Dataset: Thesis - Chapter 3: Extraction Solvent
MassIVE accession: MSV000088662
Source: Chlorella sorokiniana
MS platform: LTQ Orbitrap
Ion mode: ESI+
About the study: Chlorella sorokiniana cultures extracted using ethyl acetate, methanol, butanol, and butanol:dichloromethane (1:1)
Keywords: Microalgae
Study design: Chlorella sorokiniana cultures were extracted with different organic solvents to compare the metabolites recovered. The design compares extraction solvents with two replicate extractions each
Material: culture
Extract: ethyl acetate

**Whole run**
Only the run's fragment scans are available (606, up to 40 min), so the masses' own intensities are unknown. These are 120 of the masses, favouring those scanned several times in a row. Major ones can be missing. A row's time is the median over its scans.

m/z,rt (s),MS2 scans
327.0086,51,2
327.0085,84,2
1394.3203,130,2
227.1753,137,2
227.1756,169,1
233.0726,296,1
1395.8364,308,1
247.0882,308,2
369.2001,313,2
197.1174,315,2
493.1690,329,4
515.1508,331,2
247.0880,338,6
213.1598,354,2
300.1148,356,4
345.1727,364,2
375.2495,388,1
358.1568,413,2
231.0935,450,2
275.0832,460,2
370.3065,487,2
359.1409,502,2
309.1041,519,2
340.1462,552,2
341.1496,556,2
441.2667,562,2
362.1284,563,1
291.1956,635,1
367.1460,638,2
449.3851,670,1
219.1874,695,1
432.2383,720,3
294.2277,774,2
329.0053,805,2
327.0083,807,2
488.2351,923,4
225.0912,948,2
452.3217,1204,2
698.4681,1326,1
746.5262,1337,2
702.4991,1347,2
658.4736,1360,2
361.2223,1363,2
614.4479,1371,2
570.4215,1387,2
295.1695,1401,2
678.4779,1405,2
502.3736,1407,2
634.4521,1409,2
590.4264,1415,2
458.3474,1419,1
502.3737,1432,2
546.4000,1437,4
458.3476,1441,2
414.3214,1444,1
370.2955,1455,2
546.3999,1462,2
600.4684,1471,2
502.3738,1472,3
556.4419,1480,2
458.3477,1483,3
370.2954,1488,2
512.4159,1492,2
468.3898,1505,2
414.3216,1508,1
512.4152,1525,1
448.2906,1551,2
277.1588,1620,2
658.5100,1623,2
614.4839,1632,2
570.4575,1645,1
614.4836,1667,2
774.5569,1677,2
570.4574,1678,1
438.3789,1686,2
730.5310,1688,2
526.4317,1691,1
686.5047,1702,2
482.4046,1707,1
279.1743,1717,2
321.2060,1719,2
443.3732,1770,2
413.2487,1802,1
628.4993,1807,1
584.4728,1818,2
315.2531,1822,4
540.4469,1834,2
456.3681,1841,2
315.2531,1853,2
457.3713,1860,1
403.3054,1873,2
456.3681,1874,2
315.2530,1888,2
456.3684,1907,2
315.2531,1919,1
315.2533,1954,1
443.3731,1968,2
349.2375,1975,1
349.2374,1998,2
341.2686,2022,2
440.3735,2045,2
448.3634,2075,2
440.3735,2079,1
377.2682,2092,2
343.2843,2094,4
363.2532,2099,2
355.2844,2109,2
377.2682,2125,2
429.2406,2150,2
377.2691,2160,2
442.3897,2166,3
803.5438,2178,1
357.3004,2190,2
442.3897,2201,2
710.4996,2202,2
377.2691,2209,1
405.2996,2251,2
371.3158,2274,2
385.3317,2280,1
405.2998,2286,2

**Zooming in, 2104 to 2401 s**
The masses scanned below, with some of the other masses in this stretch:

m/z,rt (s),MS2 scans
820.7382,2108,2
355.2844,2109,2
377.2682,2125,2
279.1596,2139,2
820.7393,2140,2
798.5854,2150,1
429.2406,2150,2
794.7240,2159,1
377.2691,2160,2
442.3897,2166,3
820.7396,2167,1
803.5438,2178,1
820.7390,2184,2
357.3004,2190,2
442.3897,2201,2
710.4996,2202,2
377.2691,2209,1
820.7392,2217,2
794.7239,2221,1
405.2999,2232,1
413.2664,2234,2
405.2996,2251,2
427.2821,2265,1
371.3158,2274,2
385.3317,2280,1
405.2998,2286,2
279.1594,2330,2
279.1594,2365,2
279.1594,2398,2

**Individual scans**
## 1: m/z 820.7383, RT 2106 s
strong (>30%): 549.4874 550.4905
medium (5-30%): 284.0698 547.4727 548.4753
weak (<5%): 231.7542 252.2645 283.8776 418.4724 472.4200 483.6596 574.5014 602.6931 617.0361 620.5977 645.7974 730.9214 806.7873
triacylglycerol; TG 48:2; C51H94O6; [M+NH4]+. Only the total of carbons and double bonds is known.
Fragment ions: m/z 547.4727 C35H63O4+; m/z 549.4874 C35H65O4+

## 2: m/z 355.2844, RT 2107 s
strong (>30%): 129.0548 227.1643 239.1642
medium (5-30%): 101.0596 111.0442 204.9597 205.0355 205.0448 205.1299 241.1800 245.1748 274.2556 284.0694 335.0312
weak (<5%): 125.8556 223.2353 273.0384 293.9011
Ion formula probably C21H39O4+. (p = 0.69).
Fragment ions: m/z 101.0596 C5H9O2+; m/z 111.0442 C6H7O2+; m/z 129.0548 C6H9O3+; m/z 227.1643 C13H23O3+ (loss of C8H16O); m/z 239.1642 C14H23O3+ (loss of C7H16O); m/z 241.1800 C14H25O3+ (loss of C7H14O); m/z 245.1748 C13H25O4+ (loss of C8H14)

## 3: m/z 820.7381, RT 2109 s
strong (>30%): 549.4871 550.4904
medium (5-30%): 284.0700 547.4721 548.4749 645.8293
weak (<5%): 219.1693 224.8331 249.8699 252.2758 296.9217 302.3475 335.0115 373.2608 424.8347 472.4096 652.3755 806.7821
Level 3: TG 48:2 | C51H94O6 | [M+NH4]+. Only the total of carbons and double bonds is known.
Fragment ions: m/z 547.4721 C35H63O4+; m/z 549.4871 C35H65O4+

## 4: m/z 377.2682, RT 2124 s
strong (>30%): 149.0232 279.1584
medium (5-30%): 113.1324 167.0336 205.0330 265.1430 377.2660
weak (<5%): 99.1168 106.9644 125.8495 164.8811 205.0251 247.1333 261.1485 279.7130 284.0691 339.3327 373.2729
Tentatively 2-O-decyl 1-O-pentyl benzene-1,2-dicarboxylate, CCCCCCCCCCOC(=O)c1ccccc1C(=O)OCCCCC or a related isomer (C23H36O4, [M+H]+). (p = 0.51).
Fragment ions: m/z 99.1168 C7H15+; m/z 113.1324 C8H17+; m/z 167.0336 C8H7O4+; m/z 265.1430 C15H21O4+ (loss of C8H16); m/z 279.1584 C16H23O4+ (loss of C7H14); m/z 377.2660 C23H37O4+ (precursor)

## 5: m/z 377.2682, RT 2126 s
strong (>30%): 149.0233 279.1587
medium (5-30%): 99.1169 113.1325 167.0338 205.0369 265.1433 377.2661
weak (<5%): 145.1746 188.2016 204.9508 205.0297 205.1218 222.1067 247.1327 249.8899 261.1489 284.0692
Tentatively 2-O-decyl 1-O-pentyl benzene-1,2-dicarboxylate, CCCCCCCCCCOC(=O)c1ccccc1C(=O)OCCCCC or a related isomer (C23H36O4, [M+H]+). (p = 0.51). Class: Benzene and substituted derivatives.
Fragment ions: m/z 99.1169 C7H15+; m/z 113.1325 C8H17+; m/z 167.0338 C8H7O4+; m/z 265.1433 C15H21O4+ (loss of C8H16); m/z 279.1587 C16H23O4+ (loss of C7H14); m/z 377.2661 C23H37O4+ (precursor)

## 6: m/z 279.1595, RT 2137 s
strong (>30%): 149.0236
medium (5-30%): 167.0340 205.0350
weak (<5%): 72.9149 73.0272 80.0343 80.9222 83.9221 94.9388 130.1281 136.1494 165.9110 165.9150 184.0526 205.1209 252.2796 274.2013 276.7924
Ion formula probably C16H23O4+. May be an in-source fragment. (p = 0.82).
Fragment ions: m/z 167.0340 C8H7O4+ (loss of C8H16)

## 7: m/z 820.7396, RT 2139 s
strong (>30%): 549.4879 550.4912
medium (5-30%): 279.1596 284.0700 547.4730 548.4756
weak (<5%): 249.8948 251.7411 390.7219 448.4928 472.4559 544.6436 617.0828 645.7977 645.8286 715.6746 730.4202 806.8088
triacylglycerol; TG 48:2; C51H94O6; [M+NH4]+.
Fragment ions: m/z 279.1596 C16H23O4+; m/z 547.4730 C35H63O4+; m/z 549.4879 C35H65O4+

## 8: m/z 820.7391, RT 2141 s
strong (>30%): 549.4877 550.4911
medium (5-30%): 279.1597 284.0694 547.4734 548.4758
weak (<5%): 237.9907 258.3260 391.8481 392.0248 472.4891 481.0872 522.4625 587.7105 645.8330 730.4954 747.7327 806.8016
triacylglycerol; TG 48:2; C51H94O6; [M+NH4]+.
Fragment ions: m/z 279.1597 C16H23O4+; m/z 547.4734 C35H63O4+; m/z 549.4877 C35H65O4+

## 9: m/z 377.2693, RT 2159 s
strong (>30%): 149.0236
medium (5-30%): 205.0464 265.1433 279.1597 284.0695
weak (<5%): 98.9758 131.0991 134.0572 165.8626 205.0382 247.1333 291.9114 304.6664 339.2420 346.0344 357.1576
Formula candidates: C23H37O4+ 0.39. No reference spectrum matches.

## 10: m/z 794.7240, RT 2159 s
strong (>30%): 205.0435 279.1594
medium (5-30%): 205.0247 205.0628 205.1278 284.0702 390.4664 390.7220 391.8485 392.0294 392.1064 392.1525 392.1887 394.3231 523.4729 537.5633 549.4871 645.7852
Ion formula probably C49H96NO6+. This scan alone may not settle the call.

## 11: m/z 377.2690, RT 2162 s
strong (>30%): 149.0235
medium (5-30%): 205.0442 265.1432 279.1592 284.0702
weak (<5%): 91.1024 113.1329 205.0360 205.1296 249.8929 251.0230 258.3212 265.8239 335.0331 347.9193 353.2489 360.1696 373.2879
Formula candidates: C23H37O4+ 0.39. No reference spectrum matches.

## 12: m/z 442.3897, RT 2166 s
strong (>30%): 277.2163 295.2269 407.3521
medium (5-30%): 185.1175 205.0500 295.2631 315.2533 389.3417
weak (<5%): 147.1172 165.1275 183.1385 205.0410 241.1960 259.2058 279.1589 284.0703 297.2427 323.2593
Precursor loses H2O + NH3 to 407.3521. Formula candidates: C26H52NO4+ 0.43. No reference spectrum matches.

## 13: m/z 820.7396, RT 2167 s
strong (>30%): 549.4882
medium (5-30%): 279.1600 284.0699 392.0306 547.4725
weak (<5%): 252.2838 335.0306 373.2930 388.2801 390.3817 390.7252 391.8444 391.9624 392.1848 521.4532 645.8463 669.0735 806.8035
[M+NH4]+ of TG 48:2, C51H94O6 (rule-based lipid annotation). Sum composition; the individual chains are not resolved.
Fragment ions: m/z 279.1600 C16H23O4+; m/z 547.4725 C35H63O4+; m/z 549.4882 C35H65O4+

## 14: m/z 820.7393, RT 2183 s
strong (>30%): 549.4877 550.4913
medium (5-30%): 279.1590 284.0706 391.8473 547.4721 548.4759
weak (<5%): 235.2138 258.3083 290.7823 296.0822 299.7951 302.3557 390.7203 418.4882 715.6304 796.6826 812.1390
Level 3: TG 48:2 | C51H94O6 | [M+NH4]+. Only the total of carbons and double bonds is known.
Fragment ions: m/z 279.1590 C16H23O4+; m/z 547.4721 C35H63O4+; m/z 549.4877 C35H65O4+

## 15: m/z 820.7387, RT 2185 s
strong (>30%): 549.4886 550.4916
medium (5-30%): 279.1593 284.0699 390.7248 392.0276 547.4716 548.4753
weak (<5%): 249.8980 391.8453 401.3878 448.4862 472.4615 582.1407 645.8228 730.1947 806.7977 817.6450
Lipid: TG 48:2 (C51H94O6, [M+NH4]+).
Fragment ions: m/z 279.1593 C16H23O4+; m/z 547.4716 C35H63O4+; m/z 549.4886 C35H65O4+

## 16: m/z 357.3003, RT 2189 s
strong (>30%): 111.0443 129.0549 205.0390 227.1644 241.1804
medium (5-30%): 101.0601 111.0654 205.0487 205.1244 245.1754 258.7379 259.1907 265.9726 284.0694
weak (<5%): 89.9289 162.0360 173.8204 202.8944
C21H41O4+; most likely C21H40O4 as [M+H]+. No structure assigned. (p = 0.95).
Possible structures for C21H40O4 [M+H]+ (probability): 1-O-heptyl 6-O-octyl hexanedioate, CCCCCCCCOC(=O)CCCCC(=O)OCCCCCCC (0.29); something else (0.71)
Fragment ions: m/z 101.0601 C5H9O2+; m/z 111.0443 C6H7O2+; m/z 129.0549 C6H9O3+; m/z 227.1644 C13H23O3+ (loss of C8H18O); m/z 241.1804 C14H25O3+ (loss of C7H16O); m/z 245.1754 C13H25O4+ (loss of C8H16); m/z 259.1907 C14H27O4+ (loss of C7H14)

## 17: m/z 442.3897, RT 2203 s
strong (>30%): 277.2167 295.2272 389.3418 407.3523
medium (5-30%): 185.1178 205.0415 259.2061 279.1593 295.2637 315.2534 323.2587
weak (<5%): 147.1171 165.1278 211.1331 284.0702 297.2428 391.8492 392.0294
Precursor loses H2O + NH3 to 407.3523. Formula candidates: C26H52NO4+ 0.42. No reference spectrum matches.

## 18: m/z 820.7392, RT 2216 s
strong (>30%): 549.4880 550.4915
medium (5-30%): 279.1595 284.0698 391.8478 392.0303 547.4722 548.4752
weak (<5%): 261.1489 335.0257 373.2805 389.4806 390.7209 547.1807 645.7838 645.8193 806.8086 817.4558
Lipid: TG 48:2 (C51H94O6, [M+NH4]+). Sum composition; the individual chains are not resolved.
Fragment ions: m/z 279.1595 C16H23O4+; m/z 547.4722 C35H63O4+; m/z 549.4880 C35H65O4+

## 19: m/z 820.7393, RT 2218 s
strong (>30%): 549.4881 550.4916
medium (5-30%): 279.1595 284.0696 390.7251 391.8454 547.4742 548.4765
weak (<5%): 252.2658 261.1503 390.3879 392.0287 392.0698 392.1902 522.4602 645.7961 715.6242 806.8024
triacylglycerol; TG 48:2; C51H94O6; [M+NH4]+.
Fragment ions: m/z 279.1595 C16H23O4+; m/z 549.4881 C35H65O4+

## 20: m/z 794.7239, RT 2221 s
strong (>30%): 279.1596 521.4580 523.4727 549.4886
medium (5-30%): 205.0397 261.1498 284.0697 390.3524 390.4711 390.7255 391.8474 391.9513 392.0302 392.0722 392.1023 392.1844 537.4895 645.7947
Level 3: TG 46:1 | C49H92O6 | [M+NH4]+. Only the total of carbons and double bonds is known.
Fragment ions: m/z 279.1596 C16H23O4+; m/z 521.4580 C33H61O4+; m/z 523.4727 C33H63O4+; m/z 549.4886 C35H65O4+

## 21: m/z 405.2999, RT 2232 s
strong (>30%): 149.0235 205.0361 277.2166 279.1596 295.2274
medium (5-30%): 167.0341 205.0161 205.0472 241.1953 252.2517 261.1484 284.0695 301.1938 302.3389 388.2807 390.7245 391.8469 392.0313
Formula candidates: C25H41O4+ 0.82. If right, neutral C25H40O4, [M+H]+. If C25H41O4+: fragment formulas: 295.2274 C18H31O3+, 279.1596 C16H23O4+, 277.2166 C18H29O2+, 261.1484 C16H21O3+, 241.1953 C18H25+, 167.0341 C8H7O4+. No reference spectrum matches.

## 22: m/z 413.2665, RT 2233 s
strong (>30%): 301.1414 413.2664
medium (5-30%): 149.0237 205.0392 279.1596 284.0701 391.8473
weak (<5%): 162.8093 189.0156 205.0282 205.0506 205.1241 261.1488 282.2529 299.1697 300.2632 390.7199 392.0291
Ion formula probably C24H38NaO4+. (p = 0.71).
Fragment ions: m/z 261.1488 C16H21O3+ (loss of C8H17NaO); m/z 279.1596 C16H23O4+ (loss of C8H15Na); m/z 301.1414 C16H22NaO4+ (loss of C8H16); m/z 413.2664 C24H38NaO4+ (precursor)

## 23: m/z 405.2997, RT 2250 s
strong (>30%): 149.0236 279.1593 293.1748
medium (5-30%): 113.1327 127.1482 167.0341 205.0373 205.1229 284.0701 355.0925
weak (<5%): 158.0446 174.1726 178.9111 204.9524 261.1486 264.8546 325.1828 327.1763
C25H41O4+; most likely C25H40O4 as [M+H]+. No structure assigned. (p = 0.95). Class: Benzene and substituted derivatives.
Fragment ions: m/z 113.1327 C8H17+; m/z 127.1482 C9H19+; m/z 167.0341 C8H7O4+; m/z 205.1229 C13H17O2+; m/z 279.1593 C16H23O4+ (loss of C9H18); m/z 293.1748 C17H25O4+ (loss of C8H16)

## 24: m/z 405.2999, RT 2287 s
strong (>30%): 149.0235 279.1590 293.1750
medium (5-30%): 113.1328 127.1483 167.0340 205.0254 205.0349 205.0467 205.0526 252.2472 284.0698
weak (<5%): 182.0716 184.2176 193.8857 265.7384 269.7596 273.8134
Formula candidates: C25H41O4+ 0.82. If right, neutral C25H40O4, [M+H]+. If C25H41O4+: fragments: 293.1750 C17H25O4+, 279.1590 C16H23O4+, 167.0340 C8H7O4+, 127.1483 C9H19+, 113.1328 C8H17+. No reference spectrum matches.

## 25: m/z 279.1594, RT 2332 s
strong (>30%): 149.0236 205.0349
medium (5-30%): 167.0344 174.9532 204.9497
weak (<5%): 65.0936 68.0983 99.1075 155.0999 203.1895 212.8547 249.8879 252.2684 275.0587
C16H23O4+; most likely C16H22O4 as [M+H]+. No structure assigned. This scan alone may not settle the call. (p = 0.76).
Fragment ions: m/z 167.0344 C8H7O4+ (loss of C8H16)

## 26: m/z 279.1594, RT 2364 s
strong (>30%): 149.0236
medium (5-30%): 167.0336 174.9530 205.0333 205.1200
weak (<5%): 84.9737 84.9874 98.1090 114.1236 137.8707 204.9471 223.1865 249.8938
C16H23O4+; most likely C16H22O4 as [M+H]+. No structure assigned. This scan alone may not settle the call. (p = 0.73).
Fragment ions: m/z 167.0336 C8H7O4+ (loss of C8H16)

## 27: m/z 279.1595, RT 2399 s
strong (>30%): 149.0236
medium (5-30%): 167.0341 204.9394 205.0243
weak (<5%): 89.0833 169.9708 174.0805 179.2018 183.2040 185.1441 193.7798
Ion formula probably C16H23O4+. (p = 0.90). Class: Benzene and substituted derivatives. This scan alone may not settle the call.
Possible structures for C16H22O4 [M+H]+ (probability): Dibutyl phthalate, CCCCOC(=O)c1ccccc1C(=O)OCCCC (0.09); Diisobutyl phthalate, CC(C)COC(=O)c1ccccc1C(=O)OCC(C)C (0.03); something else (0.88)
Fragment ions: m/z 167.0341 C8H7O4+ (loss of C8H16)

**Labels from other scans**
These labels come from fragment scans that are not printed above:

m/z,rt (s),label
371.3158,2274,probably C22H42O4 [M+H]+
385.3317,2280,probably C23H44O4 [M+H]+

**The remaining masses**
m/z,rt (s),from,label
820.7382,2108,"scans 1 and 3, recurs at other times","TG 48:2, C51H94O6 [M+NH4]+ (perhaps background, or a peak's tail)"
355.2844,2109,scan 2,tentatively C21H39O4+
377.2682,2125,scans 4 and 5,"tentatively 2-O-decyl 1-O-pentyl benzene-1,2-dicarboxylate or an isomer, C23H36O4 [M+H]+, usually a lab contaminant"
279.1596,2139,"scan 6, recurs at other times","tentatively C16H23O4+ (perhaps background, or a peak's tail)"
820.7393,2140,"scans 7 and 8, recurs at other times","TG 48:2, C51H94O6 [M+NH4]+ (perhaps background, or a peak's tail)"
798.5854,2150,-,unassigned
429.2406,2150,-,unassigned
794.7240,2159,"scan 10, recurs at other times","tentatively C49H96NO6+ (perhaps background, or a peak's tail)"
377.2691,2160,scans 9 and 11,unassigned
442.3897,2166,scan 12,unassigned
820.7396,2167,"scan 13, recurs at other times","TG 48:2, C51H94O6 [M+NH4]+ (perhaps background, or a peak's tail)"
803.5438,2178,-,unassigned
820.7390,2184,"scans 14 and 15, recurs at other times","TG 48:2, C51H94O6 [M+NH4]+ (perhaps background, or a peak's tail)"
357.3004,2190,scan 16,probably C21H40O4 [M+H]+
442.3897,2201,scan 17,unassigned
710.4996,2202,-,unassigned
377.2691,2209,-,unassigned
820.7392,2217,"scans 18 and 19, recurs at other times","TG 48:2, C51H94O6 [M+NH4]+ (perhaps background, or a peak's tail)"
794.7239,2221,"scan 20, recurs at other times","TG 46:1, C49H92O6 [M+NH4]+ (perhaps background, or a peak's tail)"
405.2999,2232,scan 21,unassigned
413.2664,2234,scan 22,tentatively C24H38NaO4+
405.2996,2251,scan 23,probably C25H40O4 [M+H]+
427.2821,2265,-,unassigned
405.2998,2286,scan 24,unassigned
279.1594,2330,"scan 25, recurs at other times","probably C16H22O4 [M+H]+ (perhaps background, or a peak's tail)"
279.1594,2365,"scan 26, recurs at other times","probably C16H22O4 [M+H]+ (perhaps background, or a peak's tail)"
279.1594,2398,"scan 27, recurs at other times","tentatively C16H23O4+ (perhaps background, or a peak's tail)"